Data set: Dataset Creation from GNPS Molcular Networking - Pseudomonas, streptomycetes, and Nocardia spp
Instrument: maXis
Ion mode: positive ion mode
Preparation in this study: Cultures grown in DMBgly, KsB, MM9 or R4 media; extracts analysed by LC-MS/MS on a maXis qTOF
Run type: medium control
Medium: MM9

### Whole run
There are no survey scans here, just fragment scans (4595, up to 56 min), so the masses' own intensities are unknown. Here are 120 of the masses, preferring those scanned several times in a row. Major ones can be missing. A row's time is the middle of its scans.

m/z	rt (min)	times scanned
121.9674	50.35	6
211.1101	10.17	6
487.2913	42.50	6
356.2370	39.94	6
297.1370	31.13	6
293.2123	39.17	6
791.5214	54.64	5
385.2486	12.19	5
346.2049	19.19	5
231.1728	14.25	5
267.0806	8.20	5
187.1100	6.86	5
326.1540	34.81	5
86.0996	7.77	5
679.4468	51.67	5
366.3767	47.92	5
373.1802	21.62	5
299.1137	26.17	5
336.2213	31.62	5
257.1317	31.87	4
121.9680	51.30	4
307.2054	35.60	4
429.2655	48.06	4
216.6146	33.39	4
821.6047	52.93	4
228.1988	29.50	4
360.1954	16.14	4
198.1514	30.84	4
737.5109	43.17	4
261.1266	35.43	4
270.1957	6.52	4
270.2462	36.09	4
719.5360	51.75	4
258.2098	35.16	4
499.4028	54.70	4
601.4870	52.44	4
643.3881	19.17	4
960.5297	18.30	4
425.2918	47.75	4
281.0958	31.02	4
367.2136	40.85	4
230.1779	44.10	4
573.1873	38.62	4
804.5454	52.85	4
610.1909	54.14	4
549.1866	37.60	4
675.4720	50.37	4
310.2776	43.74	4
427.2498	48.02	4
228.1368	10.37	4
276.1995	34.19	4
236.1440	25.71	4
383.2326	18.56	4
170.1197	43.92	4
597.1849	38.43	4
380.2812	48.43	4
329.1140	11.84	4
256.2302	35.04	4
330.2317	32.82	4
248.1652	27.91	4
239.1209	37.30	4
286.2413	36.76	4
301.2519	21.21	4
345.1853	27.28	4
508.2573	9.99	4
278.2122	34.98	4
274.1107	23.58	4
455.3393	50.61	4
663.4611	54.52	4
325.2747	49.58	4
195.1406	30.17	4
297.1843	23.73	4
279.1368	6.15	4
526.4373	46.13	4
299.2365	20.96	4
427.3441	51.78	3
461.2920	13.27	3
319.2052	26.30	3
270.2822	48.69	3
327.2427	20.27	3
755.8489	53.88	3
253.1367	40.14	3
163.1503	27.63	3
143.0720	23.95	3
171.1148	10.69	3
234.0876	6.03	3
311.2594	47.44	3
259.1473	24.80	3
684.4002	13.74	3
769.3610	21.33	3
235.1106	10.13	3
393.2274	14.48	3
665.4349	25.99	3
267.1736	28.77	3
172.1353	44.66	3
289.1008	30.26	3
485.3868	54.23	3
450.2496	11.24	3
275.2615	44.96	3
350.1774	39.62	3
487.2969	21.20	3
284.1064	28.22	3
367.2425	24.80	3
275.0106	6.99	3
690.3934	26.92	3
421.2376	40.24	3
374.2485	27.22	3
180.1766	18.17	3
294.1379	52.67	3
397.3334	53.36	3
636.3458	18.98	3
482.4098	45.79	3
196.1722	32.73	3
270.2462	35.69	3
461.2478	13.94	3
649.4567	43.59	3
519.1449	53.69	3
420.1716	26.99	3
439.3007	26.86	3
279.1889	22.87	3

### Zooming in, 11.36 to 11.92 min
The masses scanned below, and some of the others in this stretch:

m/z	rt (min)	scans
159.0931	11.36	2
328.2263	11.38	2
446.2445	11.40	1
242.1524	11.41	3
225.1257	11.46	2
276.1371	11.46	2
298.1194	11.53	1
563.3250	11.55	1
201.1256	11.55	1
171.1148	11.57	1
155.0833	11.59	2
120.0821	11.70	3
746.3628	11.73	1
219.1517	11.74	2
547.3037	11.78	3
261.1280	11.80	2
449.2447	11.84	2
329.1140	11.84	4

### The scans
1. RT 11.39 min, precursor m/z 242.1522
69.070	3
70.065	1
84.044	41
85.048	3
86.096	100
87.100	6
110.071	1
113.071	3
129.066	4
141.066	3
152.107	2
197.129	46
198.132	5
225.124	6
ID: [M+H]+ of C11H19N3O3; a weak lead is CC(C)CC1NC(=O)C(CCC(N)=O)NC1=O or something close to it.
Fragment ions:
- 84.044 = C4H6NO+
- 86.096 = C5H12N+
- 129.066 = C5H9N2O2+
- 197.129 = C10H17N2O2+ loss of CH3NO
- 225.124 = C11H17N2O3+ loss of NH3

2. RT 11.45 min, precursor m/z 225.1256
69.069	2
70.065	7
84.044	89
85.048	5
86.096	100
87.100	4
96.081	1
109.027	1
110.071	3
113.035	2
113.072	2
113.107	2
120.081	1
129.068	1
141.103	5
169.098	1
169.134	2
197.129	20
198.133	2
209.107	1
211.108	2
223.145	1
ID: Appears at about the same time as scan 1, and together they fit one molecule, C11H19N3O3, as [M+H]+ there and [M+H-NH3]+ here. That would make the ion C11H17N2O3+.
Fragment ions:
- 70.065 = C4H8N+
- 84.044 = C4H6NO+
- 86.096 = C5H12N+
- 141.103 = C7H13N2O+ loss of C4H4O2
- 197.129 = C10H17N2O2+ loss of CO

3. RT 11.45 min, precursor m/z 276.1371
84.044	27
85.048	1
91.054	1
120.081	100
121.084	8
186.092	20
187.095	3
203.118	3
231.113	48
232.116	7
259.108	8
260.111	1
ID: The ion is C14H18N3O3+. Class: Carboxylic acids and derivatives.
Fragment ions:
- 84.044 = C4H6NO+
- 120.081 = C8H10N+
- 186.092 = C12H12NO+ loss of C2H6N2O2
- 231.113 = C13H15N2O2+ loss of CH3NO
- 259.108 = C14H15N2O3+ loss of NH3

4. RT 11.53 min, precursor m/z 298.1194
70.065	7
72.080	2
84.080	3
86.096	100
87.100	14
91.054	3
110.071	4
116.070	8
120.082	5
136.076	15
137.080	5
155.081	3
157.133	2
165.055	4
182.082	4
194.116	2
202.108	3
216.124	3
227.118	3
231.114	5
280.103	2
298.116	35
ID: The ion is C14H17N3NaO3+. This ion alone may not settle the call.
Fragment ions:
- 70.065 = C4H8N+
- 86.096 = C5H12N+
- 116.070 = C5H10NO2+
- 136.076 = C8H10NO+
- 165.055 = C9H9O3+
- 231.114 = C13H15N2O2+ loss of CH2NNaO
- 298.116 = precursor

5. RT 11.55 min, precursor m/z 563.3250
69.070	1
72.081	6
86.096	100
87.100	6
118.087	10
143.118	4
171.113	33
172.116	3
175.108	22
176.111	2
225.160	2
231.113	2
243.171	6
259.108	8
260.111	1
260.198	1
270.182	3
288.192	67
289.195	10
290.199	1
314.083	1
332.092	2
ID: Low-mass fragments fit 171.113 C8H15N2O2+, 118.087 C5H12NO2+, 86.096 C5H12N+, 72.081 C4H10N+. Often a marker: 86.096 (leucine or isoleucine immonium); isomers are possible. Tentative formulas, best first: C27H43N6O7+, score 0.12. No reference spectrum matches.

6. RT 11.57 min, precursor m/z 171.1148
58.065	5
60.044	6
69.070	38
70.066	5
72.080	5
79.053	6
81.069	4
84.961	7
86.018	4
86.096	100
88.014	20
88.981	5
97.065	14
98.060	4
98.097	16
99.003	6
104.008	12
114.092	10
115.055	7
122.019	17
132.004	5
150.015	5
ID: Tentative composition C8H15N2O2+.
Fragment ions:
- 58.065 = C3H8N+
- 60.044 = C2H6NO+
- 69.070 = C5H9+
- 70.066 = C4H8N+
- 72.080 = C4H10N+ loss of C4H5NO2
- 81.069 = C6H9+ loss of C2H6N2O2
- 86.096 = C5H12N+ loss of C3H3NO2
- 97.065 = C6H9O+ loss of C2H6N2O
- 98.060 = C5H8NO+ loss of C3H7NO
- 98.097 = C6H12N+ loss of C2H3NO2
- 114.092 = C6H12NO+ loss of C2H3NO

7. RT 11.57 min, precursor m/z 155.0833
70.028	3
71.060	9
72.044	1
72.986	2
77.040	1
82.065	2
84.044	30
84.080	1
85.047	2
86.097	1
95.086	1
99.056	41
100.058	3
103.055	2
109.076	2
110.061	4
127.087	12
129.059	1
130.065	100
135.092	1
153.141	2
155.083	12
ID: Tentative composition C7H11N2O2+. Much of the strong signal is not assigned to this ion.

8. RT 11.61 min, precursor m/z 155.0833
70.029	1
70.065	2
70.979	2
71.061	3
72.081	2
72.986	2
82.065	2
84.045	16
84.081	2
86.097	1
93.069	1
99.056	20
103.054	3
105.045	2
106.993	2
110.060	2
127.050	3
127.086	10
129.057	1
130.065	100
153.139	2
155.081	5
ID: Tentative composition C7H11N2O2+. Much of the strong signal is not assigned to this ion.

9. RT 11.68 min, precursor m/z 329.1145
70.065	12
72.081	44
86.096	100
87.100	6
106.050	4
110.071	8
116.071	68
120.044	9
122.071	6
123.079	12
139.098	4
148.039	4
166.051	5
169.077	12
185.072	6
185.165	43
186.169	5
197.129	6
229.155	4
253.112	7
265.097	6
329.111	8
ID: Low-mass fragments fit 122.071 C6H8N3+, 116.071 C5H10NO2+, 110.071 C5H8N3+, 86.096 C5H12N+, 72.081 C4H10N+, 70.065 C4H8N+. Often a marker: 86.096 (leucine or isoleucine immonium); isomers are possible. No confident formula. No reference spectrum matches.

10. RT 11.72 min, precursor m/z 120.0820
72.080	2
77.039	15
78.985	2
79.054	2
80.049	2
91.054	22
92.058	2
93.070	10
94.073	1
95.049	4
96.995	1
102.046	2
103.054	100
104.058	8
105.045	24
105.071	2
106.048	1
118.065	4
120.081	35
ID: The ion is C8H10N+.
Fragment ions:
- 77.039 = C6H5+ loss of C2H5N
- 91.054 = C7H7+ loss of CH3N
- 93.070 = C7H9+ loss of HCN
- 103.054 = C8H7+ loss of NH3
- 120.081 = precursor

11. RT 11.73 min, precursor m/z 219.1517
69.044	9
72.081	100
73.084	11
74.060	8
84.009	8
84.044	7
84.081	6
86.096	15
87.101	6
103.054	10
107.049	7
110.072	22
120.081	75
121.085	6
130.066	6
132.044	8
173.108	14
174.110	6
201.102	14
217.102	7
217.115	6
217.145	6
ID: Tentative composition C13H19N2O+. This spectrum alone may not be enough to confirm it.
Fragment ions:
- 69.044 = C3H5N2+
- 72.081 = C4H10N+
- 74.060 = C3H8NO+
- 84.044 = C4H6NO+
- 84.081 = C5H10N+
- 86.096 = C5H12N+
- 103.054 = C8H7+
- 107.049 = C7H7O+
- 120.081 = C8H10N+ loss of C5H9NO
- 130.066 = C9H8N+ loss of C4H11NO
- 132.044 = C8H6NO+ loss of C5H13N
- 173.108 = C11H13N2+ loss of C2H6O

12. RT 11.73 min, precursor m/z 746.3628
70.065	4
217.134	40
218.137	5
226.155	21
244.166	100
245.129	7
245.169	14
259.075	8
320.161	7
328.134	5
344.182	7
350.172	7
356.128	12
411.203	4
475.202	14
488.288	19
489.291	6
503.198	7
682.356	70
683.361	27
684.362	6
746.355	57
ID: Likely formula C35H51N7O9S ([M+H]+, ion C35H52N7O9S+). Class: Polypeptides.
Fragment ions:
- 217.134 = C13H17N2O+
- 226.155 = C11H20N3O2+
- 244.166 = C11H22N3O3+
- 245.129 = C14H17N2O2+
- 682.356 = C34H48N7O8+ loss of CH4OS
- 746.355 = precursor
Possible structures for C35H51N7O9S [M+H]+ (probability):
- CS(=O)CCC(NC(=O)C1CCC(=O)N1)C(=O)N1CCCC1C(=O)NC(Cc1ccccc1)C(=O)N1CCCC1C(=O)NC(CCCCN)C(=O)O (in silico): 20%
- none of these: 80%

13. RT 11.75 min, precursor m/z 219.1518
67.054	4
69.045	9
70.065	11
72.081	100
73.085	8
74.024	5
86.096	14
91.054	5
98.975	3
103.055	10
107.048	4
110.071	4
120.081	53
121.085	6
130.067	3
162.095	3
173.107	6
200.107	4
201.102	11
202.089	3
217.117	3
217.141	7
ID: Tentative composition C13H19N2O+. This spectrum alone may not be enough to confirm it.
Fragment ions:
- 67.054 = C5H7+
- 69.045 = C3H5N2+
- 70.065 = C4H8N+
- 72.081 = C4H10N+
- 86.096 = C5H12N+
- 91.054 = C7H7+
- 103.055 = C8H7+
- 120.081 = C8H10N+ loss of C5H9NO
- 173.107 = C11H13N2+ loss of C2H6O

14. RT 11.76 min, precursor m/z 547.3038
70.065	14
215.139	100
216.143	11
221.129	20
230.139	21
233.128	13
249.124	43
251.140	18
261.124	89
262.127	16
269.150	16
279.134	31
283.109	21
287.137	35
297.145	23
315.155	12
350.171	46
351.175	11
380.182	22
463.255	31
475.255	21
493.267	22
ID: Precursor loses 3 H2O to 493.267. Low-mass fragments fit 70.065 C4H8N+. Tentative formulas, best first: C27H44N2NaO8+, score 0.17. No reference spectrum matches.

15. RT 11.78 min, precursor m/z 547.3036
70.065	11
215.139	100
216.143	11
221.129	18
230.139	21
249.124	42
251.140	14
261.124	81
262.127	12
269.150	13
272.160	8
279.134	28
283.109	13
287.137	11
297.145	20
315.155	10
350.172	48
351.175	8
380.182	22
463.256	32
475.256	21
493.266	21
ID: Precursor loses 3 H2O to 493.266. Low-mass fragments fit 70.065 C4H8N+. Tentative formulas, best first: C27H44N2NaO8+, score 0.13. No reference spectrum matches.

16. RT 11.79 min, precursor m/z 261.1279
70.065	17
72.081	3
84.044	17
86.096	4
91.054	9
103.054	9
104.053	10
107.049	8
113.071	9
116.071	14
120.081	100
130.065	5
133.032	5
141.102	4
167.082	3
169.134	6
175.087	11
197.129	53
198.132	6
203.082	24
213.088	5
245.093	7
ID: Likely formula C14H16N2O3 ([M+H]+, ion C14H17N2O3+).
Fragment ions:
- 70.065 = C4H8N+
- 84.044 = C4H6NO+
- 86.096 = C5H12N+
- 91.054 = C7H7+
- 103.054 = C8H7+
- 107.049 = C7H7O+
- 113.071 = C5H9N2O+
- 116.071 = C5H10NO2+
- 120.081 = C8H10N+
- 130.065 = C9H8N+
- 175.087 = C10H11N2O+ loss of C4H6O2
- 203.082 = C11H11N2O2+ loss of C3H6O
- 245.093 = C13H13N2O3+ loss of CH4

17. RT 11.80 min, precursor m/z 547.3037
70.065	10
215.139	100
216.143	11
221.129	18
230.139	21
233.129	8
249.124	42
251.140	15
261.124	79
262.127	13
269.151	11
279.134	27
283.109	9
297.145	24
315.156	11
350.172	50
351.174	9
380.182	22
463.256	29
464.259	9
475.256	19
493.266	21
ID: Precursor loses 3 H2O to 493.266. Low-mass fragments fit 70.065 C4H8N+. Tentative formulas, best first: C27H44N2NaO8+, score 0.17. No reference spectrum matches.

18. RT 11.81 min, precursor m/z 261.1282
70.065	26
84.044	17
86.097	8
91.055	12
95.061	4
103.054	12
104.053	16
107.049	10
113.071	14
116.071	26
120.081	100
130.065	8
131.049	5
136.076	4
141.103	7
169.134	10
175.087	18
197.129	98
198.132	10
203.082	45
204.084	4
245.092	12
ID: Likely formula C14H16N2O3 ([M+H]+, ion C14H17N2O3+).
Fragment ions:
- 70.065 = C4H8N+
- 84.044 = C4H6NO+
- 86.097 = C5H12N+
- 91.055 = C7H7+
- 95.061 = C5H7N2+
- 103.054 = C8H7+
- 107.049 = C7H7O+
- 113.071 = C5H9N2O+
- 116.071 = C5H10NO2+
- 120.081 = C8H10N+
- 130.065 = C9H8N+
- 131.049 = C9H7O+
- 136.076 = C8H10NO+
- 141.103 = C7H13N2O+
- 175.087 = C10H11N2O+ loss of C4H6O2
- 203.082 = C11H11N2O2+ loss of C3H6O
- 245.092 = C13H13N2O3+ loss of CH4

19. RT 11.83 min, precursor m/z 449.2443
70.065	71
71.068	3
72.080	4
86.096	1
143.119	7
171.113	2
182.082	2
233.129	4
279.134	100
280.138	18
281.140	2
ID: Likely formula C22H32N4O6 ([M+H]+, ion C22H33N4O6+). Class: Polypeptides.
Fragment ions:
- 70.065 = C4H8N+
- 72.080 = C4H10N+
- 143.119 = C7H15N2O+
- 233.129 = C13H17N2O2+
- 279.134 = C14H19N2O4+

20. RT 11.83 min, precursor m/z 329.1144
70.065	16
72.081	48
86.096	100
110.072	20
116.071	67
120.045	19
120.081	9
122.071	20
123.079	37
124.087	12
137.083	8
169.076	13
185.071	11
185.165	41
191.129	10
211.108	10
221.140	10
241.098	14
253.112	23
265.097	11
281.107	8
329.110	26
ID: Tentative composition C15H18N2NaO5+. This ion alone may not settle the call.
Fragment ions:
- 70.065 = C4H8N+
- 72.081 = C4H10N+
- 86.096 = C5H12N+
- 116.071 = C5H10NO2+
- 120.045 = C7H6NO+
- 120.081 = C8H10N+
- 169.076 = C11H9N2+
- 185.071 = C11H9N2O+
- 211.108 = C10H15N2O3+
- 241.098 = C14H13N2O2+
- 329.110 = precursor

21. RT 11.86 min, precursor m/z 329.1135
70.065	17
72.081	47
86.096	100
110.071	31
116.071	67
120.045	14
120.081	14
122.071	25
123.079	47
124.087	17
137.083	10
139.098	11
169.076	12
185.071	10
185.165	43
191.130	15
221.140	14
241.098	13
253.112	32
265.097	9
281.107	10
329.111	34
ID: Tentative composition C15H18N2NaO5+. This ion alone may not settle the call.
Fragment ions:
- 70.065 = C4H8N+
- 72.081 = C4H10N+
- 86.096 = C5H12N+
- 116.071 = C5H10NO2+
- 120.045 = C7H6NO+
- 120.081 = C8H10N+
- 123.079 = C6H12NaO+
- 169.076 = C11H9N2+
- 185.071 = C11H9N2O+
- 241.098 = C14H13N2O2+
- 329.111 = precursor

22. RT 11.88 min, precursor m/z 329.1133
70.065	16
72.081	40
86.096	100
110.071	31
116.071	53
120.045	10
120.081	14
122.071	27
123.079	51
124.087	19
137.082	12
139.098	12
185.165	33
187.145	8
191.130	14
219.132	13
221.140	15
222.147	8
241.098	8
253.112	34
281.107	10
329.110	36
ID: Precursor loses CH4S to 281.107. Low-mass fragments fit 139.098 C6H11N4+, 137.082 C6H9N4+, 124.087 C6H10N3+, 122.071 C6H8N3+, 120.081 C8H10N+, 116.071 C5H10NO2+, 110.071 C5H8N3+, 86.096 C5H12N+, 72.081 C4H10N+, 70.065 C4H8N+. Often a marker: 110.071 (histidine immonium), 86.096 (leucine or isoleucine immonium), 70.065 (proline immonium); isomers are possible. Tentative formulas, best first: C13H21N4O2S2+, score 0.09. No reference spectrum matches.

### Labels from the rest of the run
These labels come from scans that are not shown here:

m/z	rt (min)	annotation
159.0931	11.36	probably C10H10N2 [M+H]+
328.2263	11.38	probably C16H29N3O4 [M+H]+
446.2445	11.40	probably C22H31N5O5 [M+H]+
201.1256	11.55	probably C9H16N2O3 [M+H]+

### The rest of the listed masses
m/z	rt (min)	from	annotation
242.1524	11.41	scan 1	tentatively CC(C)CC1NC(=O)C(CCC(N)=O)NC1=O or an isomer, C11H19N3O3 [M+H]+
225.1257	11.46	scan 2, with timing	probably [M+H-NH3]+ of the molecule that gives 242.1524 (tentatively CC(C)CC1NC(=O)C(CCC(N)=O)NC1=O or an isomer)
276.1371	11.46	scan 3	C14H18N3O3+
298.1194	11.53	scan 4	probably C14H17N3NaO3+
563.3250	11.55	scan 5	unlabelled
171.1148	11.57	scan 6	tentatively C8H15N2O2+
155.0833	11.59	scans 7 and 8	tentatively C7H11N2O2+ (the spectrum may be mixed)
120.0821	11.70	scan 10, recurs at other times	C8H10N+ (perhaps background, or a peak's tail)
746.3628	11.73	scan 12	probably C35H51N7O9S [M+H]+
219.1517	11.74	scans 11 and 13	tentatively C13H19N2O+
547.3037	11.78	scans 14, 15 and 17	unlabelled
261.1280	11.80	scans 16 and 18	probably C14H16N2O3 [M+H]+
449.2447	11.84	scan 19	probably C22H32N4O6 [M+H]+
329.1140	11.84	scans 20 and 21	tentatively C15H18N2NaO5+

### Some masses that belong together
- At 11.41 min, 2 masses probably come from one molecule, tentatively CC(C)CC1NC(=O)C(CCC(N)=O)NC1=O or an isomer (C11H19N3O3): 242.1524 [M+H]+ and 225.1257 [M+H-NH3]+.